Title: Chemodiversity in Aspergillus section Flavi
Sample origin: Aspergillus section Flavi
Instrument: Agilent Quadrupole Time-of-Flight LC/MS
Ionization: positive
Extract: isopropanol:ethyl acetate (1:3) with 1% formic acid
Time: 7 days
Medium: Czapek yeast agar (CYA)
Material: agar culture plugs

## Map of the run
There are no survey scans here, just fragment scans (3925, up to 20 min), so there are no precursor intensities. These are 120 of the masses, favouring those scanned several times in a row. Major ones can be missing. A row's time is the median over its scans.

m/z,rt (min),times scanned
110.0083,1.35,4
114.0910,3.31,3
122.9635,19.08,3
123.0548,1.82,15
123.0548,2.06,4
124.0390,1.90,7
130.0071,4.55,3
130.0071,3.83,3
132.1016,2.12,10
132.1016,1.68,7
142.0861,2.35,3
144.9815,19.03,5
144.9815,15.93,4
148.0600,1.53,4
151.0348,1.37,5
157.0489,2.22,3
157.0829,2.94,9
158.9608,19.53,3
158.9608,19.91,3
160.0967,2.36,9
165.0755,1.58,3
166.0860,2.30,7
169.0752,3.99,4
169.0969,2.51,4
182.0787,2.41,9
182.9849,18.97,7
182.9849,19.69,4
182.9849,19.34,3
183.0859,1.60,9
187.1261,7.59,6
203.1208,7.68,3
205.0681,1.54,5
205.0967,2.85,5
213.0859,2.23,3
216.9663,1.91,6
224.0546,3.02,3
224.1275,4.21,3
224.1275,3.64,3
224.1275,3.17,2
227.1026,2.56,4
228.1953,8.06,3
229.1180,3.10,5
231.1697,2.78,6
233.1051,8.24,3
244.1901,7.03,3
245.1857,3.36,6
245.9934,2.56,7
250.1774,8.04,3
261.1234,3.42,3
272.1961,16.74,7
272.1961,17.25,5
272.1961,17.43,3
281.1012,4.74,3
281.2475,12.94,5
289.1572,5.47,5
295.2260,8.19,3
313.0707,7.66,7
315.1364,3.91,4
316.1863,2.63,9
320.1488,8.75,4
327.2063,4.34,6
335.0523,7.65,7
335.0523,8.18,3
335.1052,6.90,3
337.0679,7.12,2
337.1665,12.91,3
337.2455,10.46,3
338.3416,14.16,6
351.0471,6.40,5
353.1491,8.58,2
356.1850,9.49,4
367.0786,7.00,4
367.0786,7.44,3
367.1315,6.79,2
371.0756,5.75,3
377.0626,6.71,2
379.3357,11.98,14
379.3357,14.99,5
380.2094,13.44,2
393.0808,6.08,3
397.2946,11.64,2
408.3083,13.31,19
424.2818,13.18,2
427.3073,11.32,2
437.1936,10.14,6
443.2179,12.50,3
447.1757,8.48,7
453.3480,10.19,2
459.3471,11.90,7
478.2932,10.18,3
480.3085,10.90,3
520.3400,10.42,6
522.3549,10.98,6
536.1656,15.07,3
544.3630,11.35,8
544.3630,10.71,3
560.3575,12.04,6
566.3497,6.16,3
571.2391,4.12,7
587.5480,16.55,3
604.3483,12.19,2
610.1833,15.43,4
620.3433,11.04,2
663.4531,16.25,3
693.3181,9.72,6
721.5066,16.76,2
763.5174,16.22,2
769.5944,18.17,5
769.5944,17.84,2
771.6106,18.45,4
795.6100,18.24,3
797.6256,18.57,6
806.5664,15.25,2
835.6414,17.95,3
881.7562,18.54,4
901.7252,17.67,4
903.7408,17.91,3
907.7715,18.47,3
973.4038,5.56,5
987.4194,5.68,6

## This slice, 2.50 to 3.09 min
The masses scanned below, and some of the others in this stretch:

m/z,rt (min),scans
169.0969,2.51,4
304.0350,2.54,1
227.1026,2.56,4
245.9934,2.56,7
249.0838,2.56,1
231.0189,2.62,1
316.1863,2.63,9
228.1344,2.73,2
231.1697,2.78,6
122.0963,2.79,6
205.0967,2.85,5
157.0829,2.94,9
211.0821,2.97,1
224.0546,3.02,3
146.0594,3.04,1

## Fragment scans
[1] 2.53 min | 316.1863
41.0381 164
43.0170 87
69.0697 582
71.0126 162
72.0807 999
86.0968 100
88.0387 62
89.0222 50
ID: Ion C14H26N3O5+, likely [M+H]+ of C14H25N3O5; structure open. Likely class: Carboxylic acids and derivatives.
Ranked candidates for C14H25N3O5 [M+H]+:
  CC(C)CC(NC(=O)C1OC1C(=O)O)C(=O)NCCCCN, p=0.44
  CCC(C)C(NC(=O)C1OC1C(=O)O)C(=O)NCCCCN, p=0.26
  something else, p=0.30
Peaks:
  41.0381: C3H5+
  43.0170: C2H3O+
  69.0697: C5H9+
  71.0126: C3H3O2+
  72.0807: C4H10N+
  86.0968: C5H12N+
  88.0387: C3H6NO2+
  89.0222: C3H5O3+

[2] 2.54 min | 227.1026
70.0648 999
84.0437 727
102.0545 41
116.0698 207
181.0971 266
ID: [M+H]+ of PyroGlu-Pro (C10H14N2O4); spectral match. O=C1CCC(C(=O)N2CCCC2C(=O)O)N1. Compound class: Carboxylic acids and derivatives.
Peaks:
  70.0648: C4H8N+ pyrrolinium (proline/pyrrolidine immonium)
  84.0437: C4H6NO+ loss of C6H9NO3
  116.0698: C5H10NO2+ loss of C5H5NO2
  181.0971: C9H13N2O2+ loss of CH2O2

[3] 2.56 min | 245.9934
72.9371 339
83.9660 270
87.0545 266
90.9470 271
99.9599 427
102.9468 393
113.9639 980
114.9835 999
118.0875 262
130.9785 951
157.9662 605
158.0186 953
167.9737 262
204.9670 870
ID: Likely inorganic or metal-containing ion.

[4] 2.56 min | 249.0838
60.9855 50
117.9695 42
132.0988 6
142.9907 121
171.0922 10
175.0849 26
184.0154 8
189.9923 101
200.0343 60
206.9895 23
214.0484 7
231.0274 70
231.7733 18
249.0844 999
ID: Comes out with scan 2, and the two masses fit one molecule, C10H14N2O4, as [M+H]+ there and [M+Na]+ here. That would make the ion C10H14N2NaO4+.

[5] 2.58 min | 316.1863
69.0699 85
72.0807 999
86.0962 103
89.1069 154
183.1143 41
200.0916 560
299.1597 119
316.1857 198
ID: Ion C14H26N3O5+, likely [M+H]+ of C14H25N3O5; structure open. Likely class: Carboxylic acids and derivatives.
Ranked candidates for C14H25N3O5 [M+H]+:
  CC(C)CC(NC(=O)C1OC1C(=O)O)C(=O)NCCCCN, p=0.37
  CCC(C)C(NC(=O)C1OC1C(=O)O)C(=O)NCCCCN, p=0.11
  something else, p=0.52
Peaks:
  69.0699: C5H9+
  72.0807: C4H10N+
  86.0962: C5H12N+
  89.1069: C4H13N2+
  200.0916: C9H14NO4+ loss of C5H12N2O
  299.1597: C14H23N2O5+ loss of NH3
  316.1857: C14H26N3O5+ (precursor)

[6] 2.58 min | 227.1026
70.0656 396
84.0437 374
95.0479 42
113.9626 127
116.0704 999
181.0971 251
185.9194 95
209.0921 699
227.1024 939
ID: PyroGlu-Pro, C10H14N2O4, [M+H]+, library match (level 2). SMILES O=C1CCC(C(=O)N2CCCC2C(=O)O)N1. (Organic acids and derivatives / Carboxylic acids and derivatives).
Peaks:
  70.0656: C4H8N+ pyrrolinium (proline/pyrrolidine immonium)
  84.0437: C4H6NO+ loss of C6H9NO3
  116.0704: C5H10NO2+ loss of C5H5NO2
  181.0971: C9H13N2O2+ loss of CH2O2
  209.0921: C10H13N2O3+ loss of H2O
  227.1024: C10H15N2O4+ (precursor)

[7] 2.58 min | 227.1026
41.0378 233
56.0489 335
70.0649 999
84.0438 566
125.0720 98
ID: Ion C10H15N2O4+, likely [M+H]+ of C10H14N2O4; structure open.
Ranked candidates for C10H14N2O4 [M+H]+:
  Cyclo(Pro-Glu), O=C(O)CCC1NC(=O)C2CCCN2C1=O, p=0.42
  something else, p=0.58
Peaks:
  41.0378: C3H5+ loss of C7H10N2O4
  56.0489: C3H6N+ loss of C7H9NO4
  70.0649: C4H8N+ loss of C6H7NO4
  84.0438: C4H6NO+ loss of C6H9NO3

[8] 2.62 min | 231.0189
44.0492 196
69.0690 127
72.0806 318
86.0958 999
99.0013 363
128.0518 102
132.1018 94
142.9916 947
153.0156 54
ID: Small ions: 44.0492 C2H6N+.

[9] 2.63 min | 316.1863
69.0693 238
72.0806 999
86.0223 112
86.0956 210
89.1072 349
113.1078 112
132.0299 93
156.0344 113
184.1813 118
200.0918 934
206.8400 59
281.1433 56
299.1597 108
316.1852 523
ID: Ion C14H26N3O5+, likely [M+H]+ of C14H25N3O5; structure open. Likely class: Carboxylic acids and derivatives.
Ranked candidates for C14H25N3O5 [M+H]+:
  CC(C)CC(NC(=O)C1OC1C(=O)O)C(=O)NCCCCN, p=0.37
  CCC(C)C(NC(=O)C1OC1C(=O)O)C(=O)NCCCCN, p=0.11
  something else, p=0.52
Peaks:
  69.0693: C5H9+
  72.0806: C4H10N+
  86.0956: C5H12N+
  89.1072: C4H13N2+
  113.1078: C6H13N2+
  184.1813: C10H22N3+ loss of C4H4O5
  200.0918: C9H14NO4+ loss of C5H12N2O
  299.1597: C14H23N2O5+ loss of NH3
  316.1852: C14H26N3O5+ (precursor)

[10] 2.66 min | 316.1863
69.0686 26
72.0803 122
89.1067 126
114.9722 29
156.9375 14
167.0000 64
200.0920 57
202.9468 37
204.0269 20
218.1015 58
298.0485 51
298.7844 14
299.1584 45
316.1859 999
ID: Ion C14H26N3O5+, likely [M+H]+ of C14H25N3O5; structure open.
Ranked candidates for C14H25N3O5 [M+H]+:
  CC(C)CC(NC(=O)C1OC1C(=O)O)C(=O)NCCCCN, p=0.44
  CCC(C)C(NC(=O)C1OC1C(=O)O)C(=O)NCCCCN, p=0.08
  something else, p=0.48
Peaks:
  72.0803: C4H10N+
  89.1067: C4H13N2+
  200.0920: C9H14NO4+ loss of C5H12N2O
  218.1015: C9H16NO5+ loss of C5H10N2
  299.1584: C14H23N2O5+ loss of NH3
  316.1859: C14H26N3O5+ (precursor)

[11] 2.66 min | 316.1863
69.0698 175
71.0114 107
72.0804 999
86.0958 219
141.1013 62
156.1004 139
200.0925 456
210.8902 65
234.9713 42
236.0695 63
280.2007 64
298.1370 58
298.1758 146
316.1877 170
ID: Ion C14H26N3O5+, likely [M+H]+ of C14H25N3O5; structure open. Likely class: Carboxylic acids and derivatives.
Ranked candidates for C14H25N3O5 [M+H]+:
  CC(C)CC(NC(=O)C1OC1C(=O)O)C(=O)NCCCCN, p=0.37
  CCC(C)C(NC(=O)C1OC1C(=O)O)C(=O)NCCCCN, p=0.11
  something else, p=0.52
Peaks:
  69.0698: C5H9+
  72.0804: C4H10N+
  86.0958: C5H12N+
  141.1013: C7H13N2O+ loss of C7H13NO4
  298.1758: C14H24N3O4+ loss of H2O
  316.1877: C14H26N3O5+ (precursor)

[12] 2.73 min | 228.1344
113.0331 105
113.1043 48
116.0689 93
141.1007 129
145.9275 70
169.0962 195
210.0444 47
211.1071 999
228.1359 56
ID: Ion C10H18N3O3+, likely [M+H]+ of C10H17N3O3; structure open.
Ranked candidates for C10H17N3O3 [M+H]+:
  CC(C)CC1NC(=O)C(CC(N)=O)NC1=O, p=0.11
  Cordycedipeptide A, CCC(C)C1NC(=O)C(CC(N)=O)NC1=O, p=0.08
  something else, p=0.81
Peaks:
  169.0962: C8H13N2O2+ loss of C2H5NO
  211.1071: C10H15N2O3+ loss of NH3
  228.1359: C10H18N3O3+ (precursor)

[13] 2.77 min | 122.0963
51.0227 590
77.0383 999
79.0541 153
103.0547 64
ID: Ion formula C8H12N+; adduct and structure open.
Peaks:
  51.0227: C4H3+ loss of C4H9N
  77.0383: C6H5+ loss of C2H7N
  79.0541: C6H7+ loss of C2H5N

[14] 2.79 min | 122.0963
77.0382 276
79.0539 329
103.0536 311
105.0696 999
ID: The ion is best explained as C8H12N+.
Peaks:
  77.0382: C6H5+ loss of C2H7N
  79.0539: C6H7+ loss of C2H5N
  105.0696: C8H9+ loss of NH3

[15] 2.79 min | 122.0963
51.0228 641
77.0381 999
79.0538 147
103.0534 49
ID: Ion formula C8H12N+; adduct and structure open.
Peaks:
  51.0228: C4H3+ loss of C4H9N
  77.0381: C6H5+ loss of C2H7N
  79.0538: C6H7+ loss of C2H5N

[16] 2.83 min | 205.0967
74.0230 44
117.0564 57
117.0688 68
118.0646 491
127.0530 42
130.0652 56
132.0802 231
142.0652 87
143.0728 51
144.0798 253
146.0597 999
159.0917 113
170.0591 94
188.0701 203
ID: [M+H]+, C11H12N2O2, C(c1c[nH]c2ccccc12)C(N)C(=O)O, Tryptophan [level 2].
Peaks:
  74.0230: C2H4NO2+ loss of C9H9N
  117.0688: C9H9+ loss of C2H4N2O2
  118.0646: C8H8N+ loss of C3H5NO2
  130.0652: C9H8N+ indolylmethyl (quinolinium)
  132.0802: C9H10N+ loss of C2H3NO2
  142.0652: C10H8N+ loss of CH5NO2
  144.0798: C10H10N+ loss of CH3NO2
  146.0597: C9H8NO+ loss of C2H5NO
  159.0917: C10H11N2+ tryptophan immonium
  170.0591: C11H8NO+ loss of H2O + NH3
  188.0701: C11H10NO2+ loss of NH3

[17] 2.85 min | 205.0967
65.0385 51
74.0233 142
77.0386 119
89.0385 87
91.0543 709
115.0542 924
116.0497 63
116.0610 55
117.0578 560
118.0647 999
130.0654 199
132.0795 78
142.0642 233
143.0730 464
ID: [M+H]+ of Tryptophan (C11H12N2O2); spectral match. NC(Cc1c[nH]c2ccccc12)C(=O)O. Belongs to Organoheterocyclic compounds / Indoles and derivatives.
Peaks:
  65.0385: C5H5+ loss of C6H8N2O2
  74.0233: C2H4NO2+ loss of C9H9N
  77.0386: C6H5+ phenyl
  89.0385: C7H5+ loss of C4H8N2O2
  91.0543: C7H7+ loss of C4H6N2O2
  115.0542: C9H7+ loss of C2H6N2O2
  117.0578: C8H7N+•
  118.0647: C8H8N+ loss of C3H5NO2
  130.0654: C9H8N+ indolylmethyl (quinolinium)
  132.0795: C9H10N+ loss of C2H3NO2
  142.0642: C10H8N+ loss of CH5NO2
  143.0730: C10H9N+•

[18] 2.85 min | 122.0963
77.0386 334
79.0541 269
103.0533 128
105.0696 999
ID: Level 4: C8H12N+.
Peaks:
  77.0386: C6H5+ loss of C2H7N
  79.0541: C6H7+ loss of C2H5N
  105.0696: C8H9+ loss of NH3

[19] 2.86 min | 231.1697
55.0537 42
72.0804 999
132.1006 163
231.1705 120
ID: Ion C11H23N2O3+, likely [M+H]+ of C11H22N2O3; structure open.
Ranked candidates for C11H22N2O3 [M+H]+:
  Valylleucine, CC(C)CC(NC(=O)C(N)C(C)C)C(=O)O, p=0.08
  ValylIsoleucine, CCC(C)C(NC(=O)C(N)C(C)C)C(=O)O, p=0.05
  something else, p=0.87
Peaks:
  55.0537: C4H7+ loss of C7H16N2O3
  72.0804: C4H10N+ loss of C7H13NO3
  132.1006: C6H14NO2+ loss of C5H9NO
  231.1705: C11H23N2O3+ (precursor)

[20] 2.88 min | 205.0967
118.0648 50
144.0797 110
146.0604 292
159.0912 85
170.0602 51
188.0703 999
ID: Neutral formula C11H12N2O2 ([M+H]+); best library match Tryptophan, SMILES NC(Cc1c[nH]c2ccccc12)C(=O)O. The spectrum does not separate it from O=C(O)CNCc1c[nH]c2ccccc12.
Peaks:
  118.0648: C8H8N+ loss of C3H5NO2
  144.0797: C10H10N+ loss of CH3NO2
  146.0604: C9H8NO+ loss of C2H5NO
  159.0912: C10H11N2+ loss of CH2O2
  170.0602: C11H8NO+ loss of H2O + NH3
  188.0703: C11H10NO2+ loss of NH3

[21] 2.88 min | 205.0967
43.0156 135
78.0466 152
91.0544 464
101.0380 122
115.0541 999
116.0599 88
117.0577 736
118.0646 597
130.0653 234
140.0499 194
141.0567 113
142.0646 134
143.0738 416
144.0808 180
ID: Ion C11H13N2O2+, likely [M+H]+ of C11H12N2O2; structure open.
Peaks:
  78.0466: C6H6+•
  91.0544: C7H7+ loss of C4H6N2O2
  101.0380: C8H5+ loss of C3H8N2O2
  115.0541: C9H7+ loss of C2H6N2O2
  117.0577: C8H7N+•
  118.0646: C8H8N+ loss of C3H5NO2
  130.0653: C9H8N+ loss of C2H5NO2
  140.0499: C10H6N+
  141.0567: C10H7N+•
  142.0646: C10H8N+ loss of CH5NO2
  144.0808: C10H10N+ loss of CH3NO2

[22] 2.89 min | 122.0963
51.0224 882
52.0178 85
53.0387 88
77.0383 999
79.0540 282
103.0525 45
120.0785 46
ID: Ion formula C8H12N+; adduct and structure open.
Peaks:
  51.0224: C4H3+ loss of C4H9N
  52.0178: C3H2N+ loss of C5H10
  53.0387: C4H5+ loss of C4H7N
  77.0383: C6H5+ loss of C2H7N
  79.0540: C6H7+ loss of C2H5N

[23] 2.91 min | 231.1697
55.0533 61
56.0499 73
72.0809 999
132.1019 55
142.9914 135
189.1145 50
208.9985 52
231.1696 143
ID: Ion C11H23N2O3+, likely [M+H]+ of C11H22N2O3; structure open. Likely class: Carboxylic acids and derivatives.
Ranked candidates for C11H22N2O3 [M+H]+:
  Valylleucine, CC(C)CC(NC(=O)C(N)C(C)C)C(=O)O, p=0.08
  ValylIsoleucine, CCC(C)C(NC(=O)C(N)C(C)C)C(=O)O, p=0.05
  something else, p=0.87
Peaks:
  55.0533: C4H7+ loss of C7H16N2O3
  56.0499: C3H6N+ loss of C8H17NO3
  72.0809: C4H10N+ loss of C7H13NO3
  132.1019: C6H14NO2+ loss of C5H9NO
  231.1696: C11H23N2O3+ (precursor)

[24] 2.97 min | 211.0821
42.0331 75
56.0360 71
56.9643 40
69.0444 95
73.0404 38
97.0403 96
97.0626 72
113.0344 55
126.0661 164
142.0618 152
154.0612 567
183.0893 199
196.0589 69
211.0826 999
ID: Ion C8H11N4O3+, likely [M+H]+ of C8H10N4O3; structure open. Likely class: Imidazopyrimidines.
Ranked candidates for C8H10N4O3 [M+H]+:
  1,3,9-trimethyluric acid, Cn1c(=O)c2[nH]c(=O)n(C)c2n(C)c1=O, p=0.18
  1,3,7-trimethyluric acid, Cn1c(=O)c2c(nc(O)n2C)n(C)c1=O, p=0.17
  1,7,9-trimethyl-3H-purine-2,6,8-trione, Cn1c(=O)[nH]c2c(c1=O)n(C)c(=O)n2C, p=0.04
  something else, p=0.61
Peaks:
  42.0331: C2H4N+ loss of C6H7N3O3
  69.0444: C3H5N2+ loss of C5H6N2O3
  73.0404: C2H5N2O+ loss of C6H6N2O2
  97.0403: C4H5N2O+ loss of C4H6N2O2
  113.0344: C4H5N2O2+ loss of C4H6N2O
  126.0661: C5H8N3O+ loss of C3H3NO2
  154.0612: C6H8N3O2+ loss of C2H3NO
  196.0589: C7H8N4O3+•
  211.0826: C8H11N4O3+ (precursor)

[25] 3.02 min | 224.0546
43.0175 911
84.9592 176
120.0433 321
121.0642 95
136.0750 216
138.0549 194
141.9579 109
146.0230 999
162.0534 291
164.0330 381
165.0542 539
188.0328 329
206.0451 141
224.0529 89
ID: Tentatively 2-(2-carboxyacetamido)benzoic acid, O=C(O)CC(=O)Nc1ccccc1C(=O)O (C10H9NO5, [M+H]+).
Ranked candidates for C10H9NO5 [M+H]+:
  2-(2-carboxyacetamido)benzoic acid, O=C(O)CC(=O)Nc1ccccc1C(=O)O, p=0.50
  something else, p=0.50
Peaks:
  43.0175: C2H3O+ loss of C8H7NO4
  120.0433: C7H6NO+ loss of C3H4O4
  121.0642: C8H9O+ loss of C2HNO4
  136.0750: C8H10NO+ loss of C2O4
  138.0549: C7H8NO2+ loss of C3H2O3
  164.0330: C8H6NO3+ loss of C2H4O2
  165.0542: C9H9O3+ loss of CHNO2
  188.0328: C10H6NO3+ loss of 2 H2O
  206.0451: C10H8NO4+ loss of H2O
  224.0529: C10H10NO5+ (precursor)

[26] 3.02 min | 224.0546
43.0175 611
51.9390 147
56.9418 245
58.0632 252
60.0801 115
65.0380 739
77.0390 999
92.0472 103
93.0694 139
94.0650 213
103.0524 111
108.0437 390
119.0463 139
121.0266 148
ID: Ion formula probably C10H10NO5+. A better scan would help confirm this.
Ranked candidates for C10H9NO5 [M+H]+:
  2-(2-carboxyacetamido)benzoic acid, O=C(O)CC(=O)Nc1ccccc1C(=O)O, p=0.18
  5-acetamidobenzene-1,3-dicarboxylic acid, CC(=O)Nc1cc(C(=O)O)cc(C(=O)O)c1, p=0.11
  something else, p=0.71
Peaks:
  43.0175: C2H3O+ loss of C8H7NO4
  65.0380: C5H5+ loss of C5H5NO5
  77.0390: C6H5+ loss of C4H5NO5
  93.0694: C7H9+ loss of C3HNO5
  94.0650: C6H8N+ loss of C4H2O5
  108.0437: C6H6NO+ loss of C4H4O4

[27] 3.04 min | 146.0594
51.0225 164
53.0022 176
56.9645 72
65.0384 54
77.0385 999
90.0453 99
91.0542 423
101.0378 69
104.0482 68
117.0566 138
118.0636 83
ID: Ion formula C9H8NO+; adduct and structure open. Likely class: Quinolines and derivatives.
Peaks:
  51.0225: C4H3+ loss of C5H5NO
  53.0022: C3HO+ loss of C6H7N
  65.0384: C5H5+ loss of C4H3NO
  77.0385: C6H5+ loss of C3H3NO
  91.0542: C7H7+ loss of C2HNO
  101.0378: C8H5+ loss of CH3NO
  117.0566: C8H7N+•

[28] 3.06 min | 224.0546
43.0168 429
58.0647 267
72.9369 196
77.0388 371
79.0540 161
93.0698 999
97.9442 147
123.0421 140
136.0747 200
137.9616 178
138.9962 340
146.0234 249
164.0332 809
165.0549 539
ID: Ion formula probably C10H10NO5+.
Ranked candidates for C10H9NO5 [M+H]+:
  3-acetamidophthalic acid, CC(=O)Nc1cccc(C(=O)O)c1C(=O)O, p=0.20
  something else, p=0.80
Peaks:
  43.0168: C2H3O+ loss of C8H7NO4
  77.0388: C6H5+ loss of C4H5NO5
  79.0540: C6H7+ loss of C4H3NO5
  93.0698: C7H9+ loss of C3HNO5
  136.0747: C8H10NO+ loss of C2O4
  164.0332: C8H6NO3+ loss of C2H4O2
  165.0549: C9H9O3+ loss of CHNO2

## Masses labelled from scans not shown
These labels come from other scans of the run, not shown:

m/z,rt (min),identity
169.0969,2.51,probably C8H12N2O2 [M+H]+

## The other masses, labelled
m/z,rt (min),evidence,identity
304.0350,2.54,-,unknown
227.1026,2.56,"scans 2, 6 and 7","putatively PyroGlu-Pro, C10H14N2O4 [M+H]+"
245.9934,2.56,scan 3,probably an inorganic or metal-containing ion
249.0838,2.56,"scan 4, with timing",probably [M+Na]+ of the molecule that gives 227.1026 (putatively PyroGlu-Pro)
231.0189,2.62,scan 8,unknown
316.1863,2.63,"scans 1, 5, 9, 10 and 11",probably C14H25N3O5 [M+H]+
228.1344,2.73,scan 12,probably C10H17N3O3 [M+H]+
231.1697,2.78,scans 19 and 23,probably C11H22N2O3 [M+H]+
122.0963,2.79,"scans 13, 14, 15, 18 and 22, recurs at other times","C8H12N+ (perhaps background, or a peak's tail)"
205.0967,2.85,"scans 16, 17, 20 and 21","putatively Tryptophan, C11H12N2O2 [M+H]+"
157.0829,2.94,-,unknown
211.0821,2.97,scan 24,probably C8H10N4O3 [M+H]+
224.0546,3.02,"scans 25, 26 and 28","tentatively 2-(2-carboxyacetamido)benzoic acid, C10H9NO5 [M+H]+"
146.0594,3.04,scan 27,C9H8NO+

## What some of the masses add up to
- At 2.56 min, 2 masses probably come from one molecule, putatively PyroGlu-Pro (C10H14N2O4): 227.1026 [M+H]+ and 249.0838 [M+Na]+.